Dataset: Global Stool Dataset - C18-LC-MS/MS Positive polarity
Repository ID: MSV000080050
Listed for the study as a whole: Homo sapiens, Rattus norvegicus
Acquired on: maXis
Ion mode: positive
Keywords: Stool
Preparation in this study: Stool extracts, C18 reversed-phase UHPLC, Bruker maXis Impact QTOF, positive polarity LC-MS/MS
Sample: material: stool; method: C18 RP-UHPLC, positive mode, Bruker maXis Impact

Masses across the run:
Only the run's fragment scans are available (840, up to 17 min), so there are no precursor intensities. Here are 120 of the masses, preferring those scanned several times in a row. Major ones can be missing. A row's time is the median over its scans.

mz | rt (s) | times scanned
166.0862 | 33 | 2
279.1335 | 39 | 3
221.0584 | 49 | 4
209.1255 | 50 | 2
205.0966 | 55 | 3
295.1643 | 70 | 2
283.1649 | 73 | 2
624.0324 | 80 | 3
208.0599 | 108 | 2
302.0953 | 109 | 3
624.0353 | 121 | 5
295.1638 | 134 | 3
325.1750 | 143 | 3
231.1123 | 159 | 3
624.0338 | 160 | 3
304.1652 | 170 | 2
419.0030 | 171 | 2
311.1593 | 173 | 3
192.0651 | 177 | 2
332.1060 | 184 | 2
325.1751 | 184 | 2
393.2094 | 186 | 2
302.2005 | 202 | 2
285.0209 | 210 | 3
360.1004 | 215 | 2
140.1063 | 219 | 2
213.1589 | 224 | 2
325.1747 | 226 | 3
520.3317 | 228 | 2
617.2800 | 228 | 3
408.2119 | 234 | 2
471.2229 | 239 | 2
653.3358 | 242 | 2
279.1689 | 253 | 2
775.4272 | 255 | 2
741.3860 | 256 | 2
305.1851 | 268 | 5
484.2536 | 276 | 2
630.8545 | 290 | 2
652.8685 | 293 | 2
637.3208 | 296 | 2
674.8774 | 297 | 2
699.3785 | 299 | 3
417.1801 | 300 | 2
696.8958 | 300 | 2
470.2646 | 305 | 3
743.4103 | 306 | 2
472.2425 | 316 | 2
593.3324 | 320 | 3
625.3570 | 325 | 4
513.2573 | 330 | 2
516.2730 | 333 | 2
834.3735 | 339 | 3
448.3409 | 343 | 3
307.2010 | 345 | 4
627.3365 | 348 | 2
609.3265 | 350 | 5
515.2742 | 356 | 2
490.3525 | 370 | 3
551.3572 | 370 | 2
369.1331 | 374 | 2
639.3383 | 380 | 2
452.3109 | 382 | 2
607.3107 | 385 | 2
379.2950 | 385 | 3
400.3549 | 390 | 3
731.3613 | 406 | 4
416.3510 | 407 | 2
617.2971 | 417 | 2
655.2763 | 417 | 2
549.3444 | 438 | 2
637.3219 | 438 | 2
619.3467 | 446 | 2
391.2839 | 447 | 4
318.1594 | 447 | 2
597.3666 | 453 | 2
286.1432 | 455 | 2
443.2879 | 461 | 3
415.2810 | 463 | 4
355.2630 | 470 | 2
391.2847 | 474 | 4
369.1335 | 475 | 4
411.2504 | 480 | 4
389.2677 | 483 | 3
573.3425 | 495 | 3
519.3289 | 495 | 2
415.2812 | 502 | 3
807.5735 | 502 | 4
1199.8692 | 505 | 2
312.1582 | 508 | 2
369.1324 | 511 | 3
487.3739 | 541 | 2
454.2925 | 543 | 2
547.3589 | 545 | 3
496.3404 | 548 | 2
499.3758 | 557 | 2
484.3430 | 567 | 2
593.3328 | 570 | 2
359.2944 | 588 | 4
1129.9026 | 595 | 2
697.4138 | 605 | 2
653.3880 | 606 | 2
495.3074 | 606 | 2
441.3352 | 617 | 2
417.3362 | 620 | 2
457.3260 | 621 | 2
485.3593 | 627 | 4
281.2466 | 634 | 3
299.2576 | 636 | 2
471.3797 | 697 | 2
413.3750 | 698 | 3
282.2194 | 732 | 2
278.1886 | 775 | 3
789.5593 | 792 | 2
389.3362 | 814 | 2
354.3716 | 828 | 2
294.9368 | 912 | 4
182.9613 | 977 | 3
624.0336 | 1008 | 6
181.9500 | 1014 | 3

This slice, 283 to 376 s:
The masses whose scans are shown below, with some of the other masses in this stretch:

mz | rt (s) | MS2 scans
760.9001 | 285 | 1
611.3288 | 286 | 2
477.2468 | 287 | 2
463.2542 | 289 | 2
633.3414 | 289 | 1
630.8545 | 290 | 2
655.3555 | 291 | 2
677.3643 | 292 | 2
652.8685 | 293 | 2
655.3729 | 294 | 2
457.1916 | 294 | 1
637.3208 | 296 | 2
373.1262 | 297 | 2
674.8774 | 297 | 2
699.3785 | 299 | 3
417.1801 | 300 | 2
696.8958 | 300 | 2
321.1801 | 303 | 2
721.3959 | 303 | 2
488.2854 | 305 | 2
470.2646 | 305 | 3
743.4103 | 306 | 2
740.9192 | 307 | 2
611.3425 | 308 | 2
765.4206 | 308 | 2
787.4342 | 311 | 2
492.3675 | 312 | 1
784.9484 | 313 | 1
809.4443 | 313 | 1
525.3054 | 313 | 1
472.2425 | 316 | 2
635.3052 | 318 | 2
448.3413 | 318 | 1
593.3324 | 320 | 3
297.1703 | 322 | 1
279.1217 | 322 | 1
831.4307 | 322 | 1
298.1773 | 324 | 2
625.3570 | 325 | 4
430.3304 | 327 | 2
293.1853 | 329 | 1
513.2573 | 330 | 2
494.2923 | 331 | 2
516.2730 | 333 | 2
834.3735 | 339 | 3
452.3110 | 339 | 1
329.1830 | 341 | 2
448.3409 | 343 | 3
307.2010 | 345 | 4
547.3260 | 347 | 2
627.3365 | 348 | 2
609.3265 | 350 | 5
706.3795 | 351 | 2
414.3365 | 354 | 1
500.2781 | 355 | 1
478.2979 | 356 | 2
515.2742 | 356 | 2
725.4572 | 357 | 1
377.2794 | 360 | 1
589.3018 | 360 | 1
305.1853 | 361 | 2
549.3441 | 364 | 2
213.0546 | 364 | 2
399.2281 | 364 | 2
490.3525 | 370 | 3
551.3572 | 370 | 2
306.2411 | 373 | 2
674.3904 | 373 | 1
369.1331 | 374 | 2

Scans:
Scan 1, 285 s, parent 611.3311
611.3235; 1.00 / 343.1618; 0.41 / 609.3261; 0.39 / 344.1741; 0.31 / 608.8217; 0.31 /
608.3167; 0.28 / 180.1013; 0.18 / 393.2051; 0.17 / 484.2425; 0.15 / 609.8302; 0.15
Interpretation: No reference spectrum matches. No formula scored well.

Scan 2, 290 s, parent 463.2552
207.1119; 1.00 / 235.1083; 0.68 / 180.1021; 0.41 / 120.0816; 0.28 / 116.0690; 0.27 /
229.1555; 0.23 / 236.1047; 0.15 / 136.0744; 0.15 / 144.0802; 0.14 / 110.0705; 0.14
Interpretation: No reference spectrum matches. No formula scored well. By mass alone: 144.0802 C10H10N+, 110.0705 C5H8N3+.

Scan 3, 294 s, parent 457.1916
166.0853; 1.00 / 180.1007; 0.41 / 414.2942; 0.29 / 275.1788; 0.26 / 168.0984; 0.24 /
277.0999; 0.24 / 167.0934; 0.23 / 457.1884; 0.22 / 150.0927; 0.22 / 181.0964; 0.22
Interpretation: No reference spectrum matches. No formula scored well.

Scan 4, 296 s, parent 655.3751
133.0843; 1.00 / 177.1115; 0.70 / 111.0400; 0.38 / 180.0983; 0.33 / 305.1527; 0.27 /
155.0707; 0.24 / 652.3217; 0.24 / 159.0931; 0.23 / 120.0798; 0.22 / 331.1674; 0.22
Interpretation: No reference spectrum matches. No formula scored well. By mass alone: 120.0798 C8H10N+. Possible markers: 120.0798 (phenylalanine immonium).

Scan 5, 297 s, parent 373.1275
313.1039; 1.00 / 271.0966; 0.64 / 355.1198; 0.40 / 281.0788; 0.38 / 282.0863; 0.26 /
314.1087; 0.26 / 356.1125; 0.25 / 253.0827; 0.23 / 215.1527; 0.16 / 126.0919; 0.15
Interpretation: The ion is C20H21O7+. Much of the strong signal is not assigned to this ion.

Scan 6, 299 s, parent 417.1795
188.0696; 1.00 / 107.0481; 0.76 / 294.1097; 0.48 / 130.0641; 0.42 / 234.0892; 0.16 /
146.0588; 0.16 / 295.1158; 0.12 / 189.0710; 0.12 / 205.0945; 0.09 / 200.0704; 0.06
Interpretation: Likely formula C25H24N2O4 ([M+H]+, ion C25H25N2O4+).
Fragment ions:
  107.0481 C7H7O+
  130.0641 C9H8N+
  146.0588 C9H8NO+
  188.0696 C11H10NO2+
  200.0704 C12H10NO2+
  234.0892 C16H12NO+
  294.1097 C18H16NO3+

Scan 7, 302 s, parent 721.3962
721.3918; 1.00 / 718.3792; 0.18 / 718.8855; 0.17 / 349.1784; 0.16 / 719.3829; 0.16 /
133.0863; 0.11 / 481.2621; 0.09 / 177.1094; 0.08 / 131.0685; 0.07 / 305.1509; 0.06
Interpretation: Tentative composition C43H53N4O6+. A better scan would help confirm this.
Fragment ions:
  349.1784 C23H25O3+
  481.2621 C35H33N2+
  721.3918 C43H53N4O6+ (precursor)

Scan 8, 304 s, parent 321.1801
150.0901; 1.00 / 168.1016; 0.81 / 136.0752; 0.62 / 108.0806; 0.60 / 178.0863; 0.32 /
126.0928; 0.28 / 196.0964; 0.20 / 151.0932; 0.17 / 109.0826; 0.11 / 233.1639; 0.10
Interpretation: Likely formula C17H24N2O4 ([M+H]+, ion C17H25N2O4+).
Fragment ions:
  108.0806 C7H10N+
  136.0752 C8H10NO+
  150.0901 C9H12NO+
  168.1016 C9H14NO2+
  178.0863 C10H12NO2+
  196.0964 C10H14NO3+
  233.1639 C14H21N2O+ (C3H4O3 lost)

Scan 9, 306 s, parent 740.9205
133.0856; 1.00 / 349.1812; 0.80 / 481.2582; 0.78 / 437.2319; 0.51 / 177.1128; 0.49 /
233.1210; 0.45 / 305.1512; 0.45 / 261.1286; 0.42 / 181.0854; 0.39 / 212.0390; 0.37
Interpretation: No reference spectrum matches. No formula scored well. By mass alone: 133.0856 C6H13O3+. Possible markers: 133.0856 (polyethylene glycol unit).

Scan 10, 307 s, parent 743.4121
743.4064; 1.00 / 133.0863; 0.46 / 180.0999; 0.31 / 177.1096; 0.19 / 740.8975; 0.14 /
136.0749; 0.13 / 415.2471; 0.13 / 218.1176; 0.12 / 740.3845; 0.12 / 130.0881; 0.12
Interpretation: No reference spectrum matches. No formula scored well.

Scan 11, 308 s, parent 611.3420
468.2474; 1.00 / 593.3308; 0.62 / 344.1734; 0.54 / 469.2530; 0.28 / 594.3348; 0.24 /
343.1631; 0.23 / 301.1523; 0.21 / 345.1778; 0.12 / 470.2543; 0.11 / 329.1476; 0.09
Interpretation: Likely formula C33H46N4O7 ([M+H]+, ion C33H47N4O7+). Class: Tetrapyrroles and derivatives.
Possible structures for C33H46N4O7 [M+H]+ (probability):
  CCC1C(C=C2NC(Cc3[nH]c(CC4NC(=O)C(C(C)O)=C4C)c(C)c3CCC(=O)O)=C(CCC(=O)O)C2C)NC(=O)C1C (0.06)
  CC=C1C(O)NC(Cc2[nH]c(C=c3[nH]c(=C(O)C4NC(=O)C(C)C4CC)c(C)c3CCC(=O)O)c(CCC(=O)O)c2C)C1C (0.06)
  something else (0.88)
Fragment ions:
  301.1523 C17H21N2O3+
  329.1476 C18H21N2O4+
  343.1631 C19H23N2O4+
  344.1734 C22H22N3O+
  468.2474 C26H34N3O5+
  593.3308 C33H45N4O6+ (H2O lost)

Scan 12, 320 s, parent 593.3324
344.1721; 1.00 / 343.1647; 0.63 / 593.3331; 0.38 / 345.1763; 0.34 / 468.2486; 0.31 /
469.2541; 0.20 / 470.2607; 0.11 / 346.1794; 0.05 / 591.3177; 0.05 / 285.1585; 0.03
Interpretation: Likely formula C33H44N4O6 ([M+H]+, ion C33H45N4O6+). Class: Tetrapyrroles and derivatives.
Possible structures for C33H44N4O6 [M+H]+ (probability):
  CCC1=C(C)C(=O)NC1CC1=NC(=Cc2[nH]c(CC3NC(=O)C(CC)C3C)c(C)c2CCC(=O)O)C(CCC(=O)O)=C1C (in silico) (0.12)
  CCC=C(C)C(Cc1[nH]c(C=C2N=C(CC3NC(=O)C(C)=C3CC)C(C)=C2CCC(=O)O)c(CCC(=O)O)c1C)NC=O (0.04)
  something else (0.84)
Fragment ions:
  343.1647 C19H23N2O4+
  344.1721 C19H24N2O4+•
  468.2486 C26H34N3O5+
  469.2541 C26H35N3O5+•
  470.2607 C26H36N3O5+
  593.3331 C33H45N4O6+ (precursor)

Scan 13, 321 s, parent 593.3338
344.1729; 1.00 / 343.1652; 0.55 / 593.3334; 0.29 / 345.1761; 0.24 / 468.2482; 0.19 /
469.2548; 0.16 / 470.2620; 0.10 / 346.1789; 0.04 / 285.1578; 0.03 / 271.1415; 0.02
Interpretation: Likely formula C33H44N4O6 ([M+H]+, ion C33H45N4O6+). Class: Tetrapyrroles and derivatives.
Possible structures for C33H44N4O6 [M+H]+ (probability):
  CCC1=C(C)C(Cc2[nH]c(C=C3N=C(CC4NC(=O)C(C)C4CC)C(C)=C3CCC(=O)O)c(CCC(=O)O)c2C)NC1=O (in silico) (0.16)
  something else (0.84)
Fragment ions:
  343.1652 C19H23N2O4+
  344.1729 C22H22N3O+
  468.2482 C26H34N3O5+
  470.2620 C26H36N3O5+
  593.3334 C33H45N4O6+ (precursor)

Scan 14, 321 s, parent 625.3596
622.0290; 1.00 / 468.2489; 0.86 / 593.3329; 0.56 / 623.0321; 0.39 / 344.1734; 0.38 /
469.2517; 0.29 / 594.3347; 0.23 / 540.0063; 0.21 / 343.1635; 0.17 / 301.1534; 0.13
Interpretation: Likely formula C34H48N4O7 ([M+H]+, ion C34H49N4O7+). Class: Tetrapyrroles and derivatives.
Fragment ions:
  301.1534 C17H21N2O3+
  343.1635 C19H23N2O4+
  344.1734 C22H22N3O+
  593.3329 C33H45N4O6+ (CH4O lost)

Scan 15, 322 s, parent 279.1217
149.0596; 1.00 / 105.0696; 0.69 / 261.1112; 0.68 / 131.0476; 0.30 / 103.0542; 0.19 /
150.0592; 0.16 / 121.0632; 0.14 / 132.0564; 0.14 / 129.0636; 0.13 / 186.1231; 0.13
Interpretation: The ion is C15H19O5+.
Fragment ions:
  103.0542 C8H7+
  105.0696 C8H9+
  132.0564 C9H8O+•
  149.0596 C9H9O2+
  261.1112 C15H17O4+ (H2O lost)

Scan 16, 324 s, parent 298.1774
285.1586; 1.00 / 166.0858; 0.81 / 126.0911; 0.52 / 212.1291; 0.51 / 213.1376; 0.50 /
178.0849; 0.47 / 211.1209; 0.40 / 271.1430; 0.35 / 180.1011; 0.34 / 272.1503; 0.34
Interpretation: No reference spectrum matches. No formula scored well. By mass alone: 126.0911 C7H12NO+.

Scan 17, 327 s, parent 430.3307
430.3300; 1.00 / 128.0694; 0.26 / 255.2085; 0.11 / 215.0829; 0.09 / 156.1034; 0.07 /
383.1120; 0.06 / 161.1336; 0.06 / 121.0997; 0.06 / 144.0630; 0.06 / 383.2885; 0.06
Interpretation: Tentative composition C27H44NO3+.

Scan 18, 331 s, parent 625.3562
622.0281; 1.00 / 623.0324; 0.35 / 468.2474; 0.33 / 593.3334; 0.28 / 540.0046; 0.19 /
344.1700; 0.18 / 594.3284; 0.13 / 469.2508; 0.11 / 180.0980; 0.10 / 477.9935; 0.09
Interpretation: The ion is C34H49N4O7+. A better scan would help confirm this. Much of the strong signal is not assigned to this ion.

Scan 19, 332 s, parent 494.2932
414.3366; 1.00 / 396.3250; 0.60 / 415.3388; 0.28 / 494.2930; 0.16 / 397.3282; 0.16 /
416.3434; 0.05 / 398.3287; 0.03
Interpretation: Likely formula C27H43NO5S ([M+H]+, ion C27H44NO5S+).
Fragment ions:
  396.3250 C27H42NO+ (H2O4S lost)
  414.3366 C27H44NO2+ (SO3 lost)
  494.2930 C27H44NO5S+ (precursor)

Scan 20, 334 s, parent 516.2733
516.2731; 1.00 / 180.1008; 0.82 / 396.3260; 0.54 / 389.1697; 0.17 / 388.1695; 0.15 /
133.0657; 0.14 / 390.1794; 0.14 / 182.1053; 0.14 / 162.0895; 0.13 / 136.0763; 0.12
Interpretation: Comes out with scan 19, and together they fit one molecule, C27H43NO5S, as [M+H]+ there and [M+Na]+ here. That would make the ion C27H43NNaO5S+.

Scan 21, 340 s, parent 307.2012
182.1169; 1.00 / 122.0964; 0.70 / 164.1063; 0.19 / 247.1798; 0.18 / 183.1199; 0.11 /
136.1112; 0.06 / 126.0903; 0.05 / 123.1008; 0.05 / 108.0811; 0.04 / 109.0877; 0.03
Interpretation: Tentative composition C17H27N2O3+.
Fragment ions:
  108.0811 C7H10N+
  122.0964 C8H12N+
  126.0903 C7H12NO+
  136.1112 C9H14N+
  164.1063 C10H14NO+
  182.1169 C10H16NO2+
  247.1798 C15H23N2O+ (C2H4O2 lost)

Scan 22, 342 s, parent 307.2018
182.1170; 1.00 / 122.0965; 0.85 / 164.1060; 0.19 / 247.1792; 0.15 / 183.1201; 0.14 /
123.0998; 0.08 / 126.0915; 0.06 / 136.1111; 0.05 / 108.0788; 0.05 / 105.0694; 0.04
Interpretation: Tentative composition C17H27N2O3+.
Fragment ions:
  122.0965 C8H12N+
  126.0915 C7H12NO+
  136.1111 C9H14N+
  164.1060 C10H14NO+
  182.1170 C10H16NO2+
  247.1792 C15H23N2O+ (C2H4O2 lost)

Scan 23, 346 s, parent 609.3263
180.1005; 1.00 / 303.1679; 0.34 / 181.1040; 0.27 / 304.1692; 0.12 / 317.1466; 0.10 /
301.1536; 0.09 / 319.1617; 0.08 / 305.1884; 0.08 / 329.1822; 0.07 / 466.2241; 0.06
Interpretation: Tentative composition C33H45N4O7+. Class: Tetrapyrroles and derivatives.
Fragment ions:
  180.1005 C10H14NO2+
  301.1536 C17H21N2O3+
  303.1679 C17H23N2O3+
  305.1884 C22H25O+
  317.1466 C14H23NO7+•

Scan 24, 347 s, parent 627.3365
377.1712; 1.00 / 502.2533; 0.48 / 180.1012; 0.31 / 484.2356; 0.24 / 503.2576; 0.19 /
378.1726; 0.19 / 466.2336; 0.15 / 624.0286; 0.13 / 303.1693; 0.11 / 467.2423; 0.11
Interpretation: Likely formula C33H46N4O8 ([M+H]+, ion C33H47N4O8+). Class: Tetrapyrroles and derivatives.
Fragment ions:
  180.1012 C10H14NO2+
  303.1693 C17H23N2O3+
  467.2423 C28H35O6+
  484.2356 C30H32N2O4+•
  502.2533 C26H36N3O7+

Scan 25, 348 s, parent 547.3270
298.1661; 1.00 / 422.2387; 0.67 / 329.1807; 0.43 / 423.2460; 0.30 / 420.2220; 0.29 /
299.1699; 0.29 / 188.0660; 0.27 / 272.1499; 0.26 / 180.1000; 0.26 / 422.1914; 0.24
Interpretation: Tentative composition C32H43N4O4+. A better scan would help confirm this.

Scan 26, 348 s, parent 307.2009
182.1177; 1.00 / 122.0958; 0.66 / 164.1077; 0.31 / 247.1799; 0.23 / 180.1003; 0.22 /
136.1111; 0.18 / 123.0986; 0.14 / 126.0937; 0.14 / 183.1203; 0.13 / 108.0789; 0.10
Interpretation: Tentative composition C17H27N2O3+.
Fragment ions:
  122.0958 C8H12N+
  136.1111 C9H14N+
  180.1003 C10H14NO2+
  182.1177 C10H16NO2+
  247.1799 C15H23N2O+ (C2H4O2 lost)

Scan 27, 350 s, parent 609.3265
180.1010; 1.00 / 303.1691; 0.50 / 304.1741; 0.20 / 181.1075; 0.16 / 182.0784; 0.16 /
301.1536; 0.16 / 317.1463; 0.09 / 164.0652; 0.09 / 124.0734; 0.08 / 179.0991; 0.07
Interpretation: Elutes with scan 24, and the two masses fit one molecule, C33H46N4O8, as [M+H]+ there and [M+H-H2O]+ here. That would make the ion C33H45N4O7+.
Fragment ions:
  164.0652 C4H10N3O4+
  180.1010 C10H14NO2+
  181.1075 C8H13N4O+
  301.1536 C17H21N2O3+
  303.1691 C17H23N2O3+

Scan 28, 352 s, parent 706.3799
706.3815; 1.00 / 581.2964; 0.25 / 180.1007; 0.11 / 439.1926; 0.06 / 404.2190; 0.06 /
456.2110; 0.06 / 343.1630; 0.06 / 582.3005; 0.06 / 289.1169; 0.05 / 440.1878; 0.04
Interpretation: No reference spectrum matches. No formula scored well.

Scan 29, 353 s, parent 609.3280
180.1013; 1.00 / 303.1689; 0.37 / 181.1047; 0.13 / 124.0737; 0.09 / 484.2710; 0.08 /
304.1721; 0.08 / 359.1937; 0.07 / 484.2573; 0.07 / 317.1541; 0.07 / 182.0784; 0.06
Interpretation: Appears at about the same time as scan 24, and the two masses fit one molecule, C33H46N4O8, as [M+H]+ there and [M+H-H2O]+ here. The ion is then C33H45N4O7+.
Fragment ions:
  180.1013 C10H14NO2+
  303.1689 C17H23N2O3+
  317.1541 C22H21O2+
  359.1937 C20H27N2O4+
  484.2573 C30H34N3O3+

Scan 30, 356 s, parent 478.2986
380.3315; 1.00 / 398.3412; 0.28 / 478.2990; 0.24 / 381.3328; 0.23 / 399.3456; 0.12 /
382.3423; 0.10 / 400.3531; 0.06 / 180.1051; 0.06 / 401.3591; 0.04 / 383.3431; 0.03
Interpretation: Tentative composition C27H44NO4S+. Class: Steroids and steroid derivatives.
Fragment ions:
  180.1051 C7H18NO2S+
  380.3315 C27H42N+ (H2O4S lost)
  398.3412 C27H44NO+ (SO3 lost)
  478.2990 C27H44NO4S+ (precursor)

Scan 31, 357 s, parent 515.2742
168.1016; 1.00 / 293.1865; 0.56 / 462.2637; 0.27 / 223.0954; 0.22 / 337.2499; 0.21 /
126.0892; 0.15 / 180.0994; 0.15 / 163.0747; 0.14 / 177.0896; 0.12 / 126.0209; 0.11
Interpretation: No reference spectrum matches. No formula scored well.

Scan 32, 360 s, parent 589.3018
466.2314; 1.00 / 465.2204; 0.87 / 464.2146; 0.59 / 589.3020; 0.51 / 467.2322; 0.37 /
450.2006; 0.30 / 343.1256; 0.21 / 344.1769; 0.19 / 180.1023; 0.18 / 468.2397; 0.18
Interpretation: Likely formula C33H40N4O6 ([M+H]+, ion C33H41N4O6+). Class: Tetrapyrroles and derivatives.
Fragment ions:
  344.1769 C24H24O2+•
  450.2006 C25H28N3O5+
  464.2146 C26H30N3O5+
  466.2314 C26H32N3O5+
  468.2397 C30H32N2O3+•
  589.3020 C33H41N4O6+ (precursor)

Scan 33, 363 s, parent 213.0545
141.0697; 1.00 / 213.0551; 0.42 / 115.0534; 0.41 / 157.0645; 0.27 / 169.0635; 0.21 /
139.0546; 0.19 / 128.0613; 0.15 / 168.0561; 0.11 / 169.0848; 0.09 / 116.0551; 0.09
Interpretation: [M+H]+ of C13H8O3, probably urolithin B, O=c1oc2cc(O)ccc2c2ccccc12. Class: Coumarins and derivatives.
Possible structures for C13H8O3 [M+H]+ (probability):
  urolithin B, O=c1oc2cc(O)ccc2c2ccccc12 (0.81)
  4-hydroxybenzo[c]chromen-6-one, O=c1oc2c(O)cccc2c2ccccc12 (0.04)
  something else (0.15)
Fragment ions:
  115.0534 C9H7+ (C4H2O3 lost)
  128.0613 C10H8+•
  139.0546 C11H7+ (C2H2O3 lost)
  141.0697 C11H9+ (C2O3 lost)
  157.0645 C11H9O+ (C2O2 lost)
  168.0561 C12H8O+•
  169.0635 C12H9O+ (CO2 lost)
  213.0551 C13H9O3+ (precursor)

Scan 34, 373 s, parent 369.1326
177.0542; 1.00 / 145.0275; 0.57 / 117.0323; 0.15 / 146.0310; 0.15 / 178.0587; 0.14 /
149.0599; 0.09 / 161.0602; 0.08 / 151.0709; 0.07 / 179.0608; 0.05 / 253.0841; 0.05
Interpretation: curcumin, COc1cc(C=CC(=O)CC(=O)C=Cc2ccc(O)c(OC)c2)ccc1O or a close isomer (C21H20O6, [M+H]+). Class: Diarylheptanoids.
Possible structures for C21H20O6 [M+H]+ (probability):
  curcumin, COc1cc(C=CC(=O)CC(=O)C=Cc2ccc(O)c(OC)c2)ccc1O (0.42)
  something else (0.58)
Fragment ions:
  117.0323 C8H5O+
  145.0275 C9H5O2+
  149.0599 C9H9O2+
  177.0542 C10H9O3+
  253.0841 C16H13O3+

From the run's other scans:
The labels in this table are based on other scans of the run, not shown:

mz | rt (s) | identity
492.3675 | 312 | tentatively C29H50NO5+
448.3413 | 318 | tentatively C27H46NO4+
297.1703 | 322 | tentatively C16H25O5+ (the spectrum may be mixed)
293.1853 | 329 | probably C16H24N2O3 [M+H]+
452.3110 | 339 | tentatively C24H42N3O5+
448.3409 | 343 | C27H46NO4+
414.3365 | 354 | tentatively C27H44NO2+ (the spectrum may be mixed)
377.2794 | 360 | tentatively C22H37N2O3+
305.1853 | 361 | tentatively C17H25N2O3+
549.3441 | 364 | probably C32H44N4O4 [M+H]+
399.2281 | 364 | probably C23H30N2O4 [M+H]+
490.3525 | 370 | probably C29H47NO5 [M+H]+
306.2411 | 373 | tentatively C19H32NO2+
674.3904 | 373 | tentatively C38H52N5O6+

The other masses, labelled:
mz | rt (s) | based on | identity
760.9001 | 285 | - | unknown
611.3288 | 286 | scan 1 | unknown
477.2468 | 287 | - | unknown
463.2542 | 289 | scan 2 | unknown
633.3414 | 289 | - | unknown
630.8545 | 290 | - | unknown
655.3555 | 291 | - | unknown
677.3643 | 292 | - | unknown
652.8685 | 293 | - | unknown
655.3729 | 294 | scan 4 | unknown
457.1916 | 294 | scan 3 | unknown
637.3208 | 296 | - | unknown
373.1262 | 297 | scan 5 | probably C20H21O7+ (the spectrum may be mixed)
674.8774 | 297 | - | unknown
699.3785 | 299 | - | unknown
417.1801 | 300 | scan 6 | probably C25H24N2O4 [M+H]+
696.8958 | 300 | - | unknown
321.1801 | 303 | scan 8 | probably C17H24N2O4 [M+H]+
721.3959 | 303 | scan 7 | tentatively C43H53N4O6+
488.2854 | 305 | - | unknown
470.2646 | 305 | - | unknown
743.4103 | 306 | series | probably an ethoxylated polymer, in a series with steps of C2H4O
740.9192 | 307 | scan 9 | unknown
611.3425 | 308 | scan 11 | probably C33H46N4O7 [M+H]+
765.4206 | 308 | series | probably an ethoxylated polymer, in a series with steps of C2H4O
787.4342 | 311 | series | probably an ethoxylated polymer, in a series with steps of C2H4O
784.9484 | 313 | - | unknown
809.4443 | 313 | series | probably an ethoxylated polymer, in a series with steps of C2H4O
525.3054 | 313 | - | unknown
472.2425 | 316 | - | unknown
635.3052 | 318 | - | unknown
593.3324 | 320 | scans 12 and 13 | probably C33H44N4O6 [M+H]+
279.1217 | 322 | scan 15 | C15H19O5+
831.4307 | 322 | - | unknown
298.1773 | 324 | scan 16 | unknown
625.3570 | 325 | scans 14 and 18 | probably C34H48N4O7 [M+H]+
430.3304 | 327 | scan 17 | tentatively C27H44NO3+
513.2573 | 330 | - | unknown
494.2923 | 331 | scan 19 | probably C27H43NO5S [M+H]+
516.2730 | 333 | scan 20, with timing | probably [M+Na]+ of the molecule that gives 494.2923 (C27H43NO5S)
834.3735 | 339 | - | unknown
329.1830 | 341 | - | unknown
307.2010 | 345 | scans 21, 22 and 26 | tentatively C17H27N2O3+
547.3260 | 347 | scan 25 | tentatively C32H43N4O4+
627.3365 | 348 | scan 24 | probably C33H46N4O8 [M+H]+
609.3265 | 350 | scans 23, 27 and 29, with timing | probably [M+H-H2O]+ of the molecule that gives 627.3365 (C33H46N4O8)
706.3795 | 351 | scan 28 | unknown
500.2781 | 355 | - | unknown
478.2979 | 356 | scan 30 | tentatively C27H44NO4S+
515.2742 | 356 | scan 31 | unknown
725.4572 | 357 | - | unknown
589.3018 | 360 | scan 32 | probably C33H40N4O6 [M+H]+
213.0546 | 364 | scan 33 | likely urolithin B, C13H8O3 [M+H]+
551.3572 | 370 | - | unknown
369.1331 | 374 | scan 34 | curcumin or an isomer, C21H20O6 [M+H]+

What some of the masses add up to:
- At 331 s, 2 masses probably come from one molecule, C27H43NO5S: 494.2923 [M+H]+ and 516.2730 [M+Na]+.
- At 348 s, 2 masses probably come from one molecule, C33H46N4O8: 627.3365 [M+H]+ and 609.3265 [M+H-H2O]+.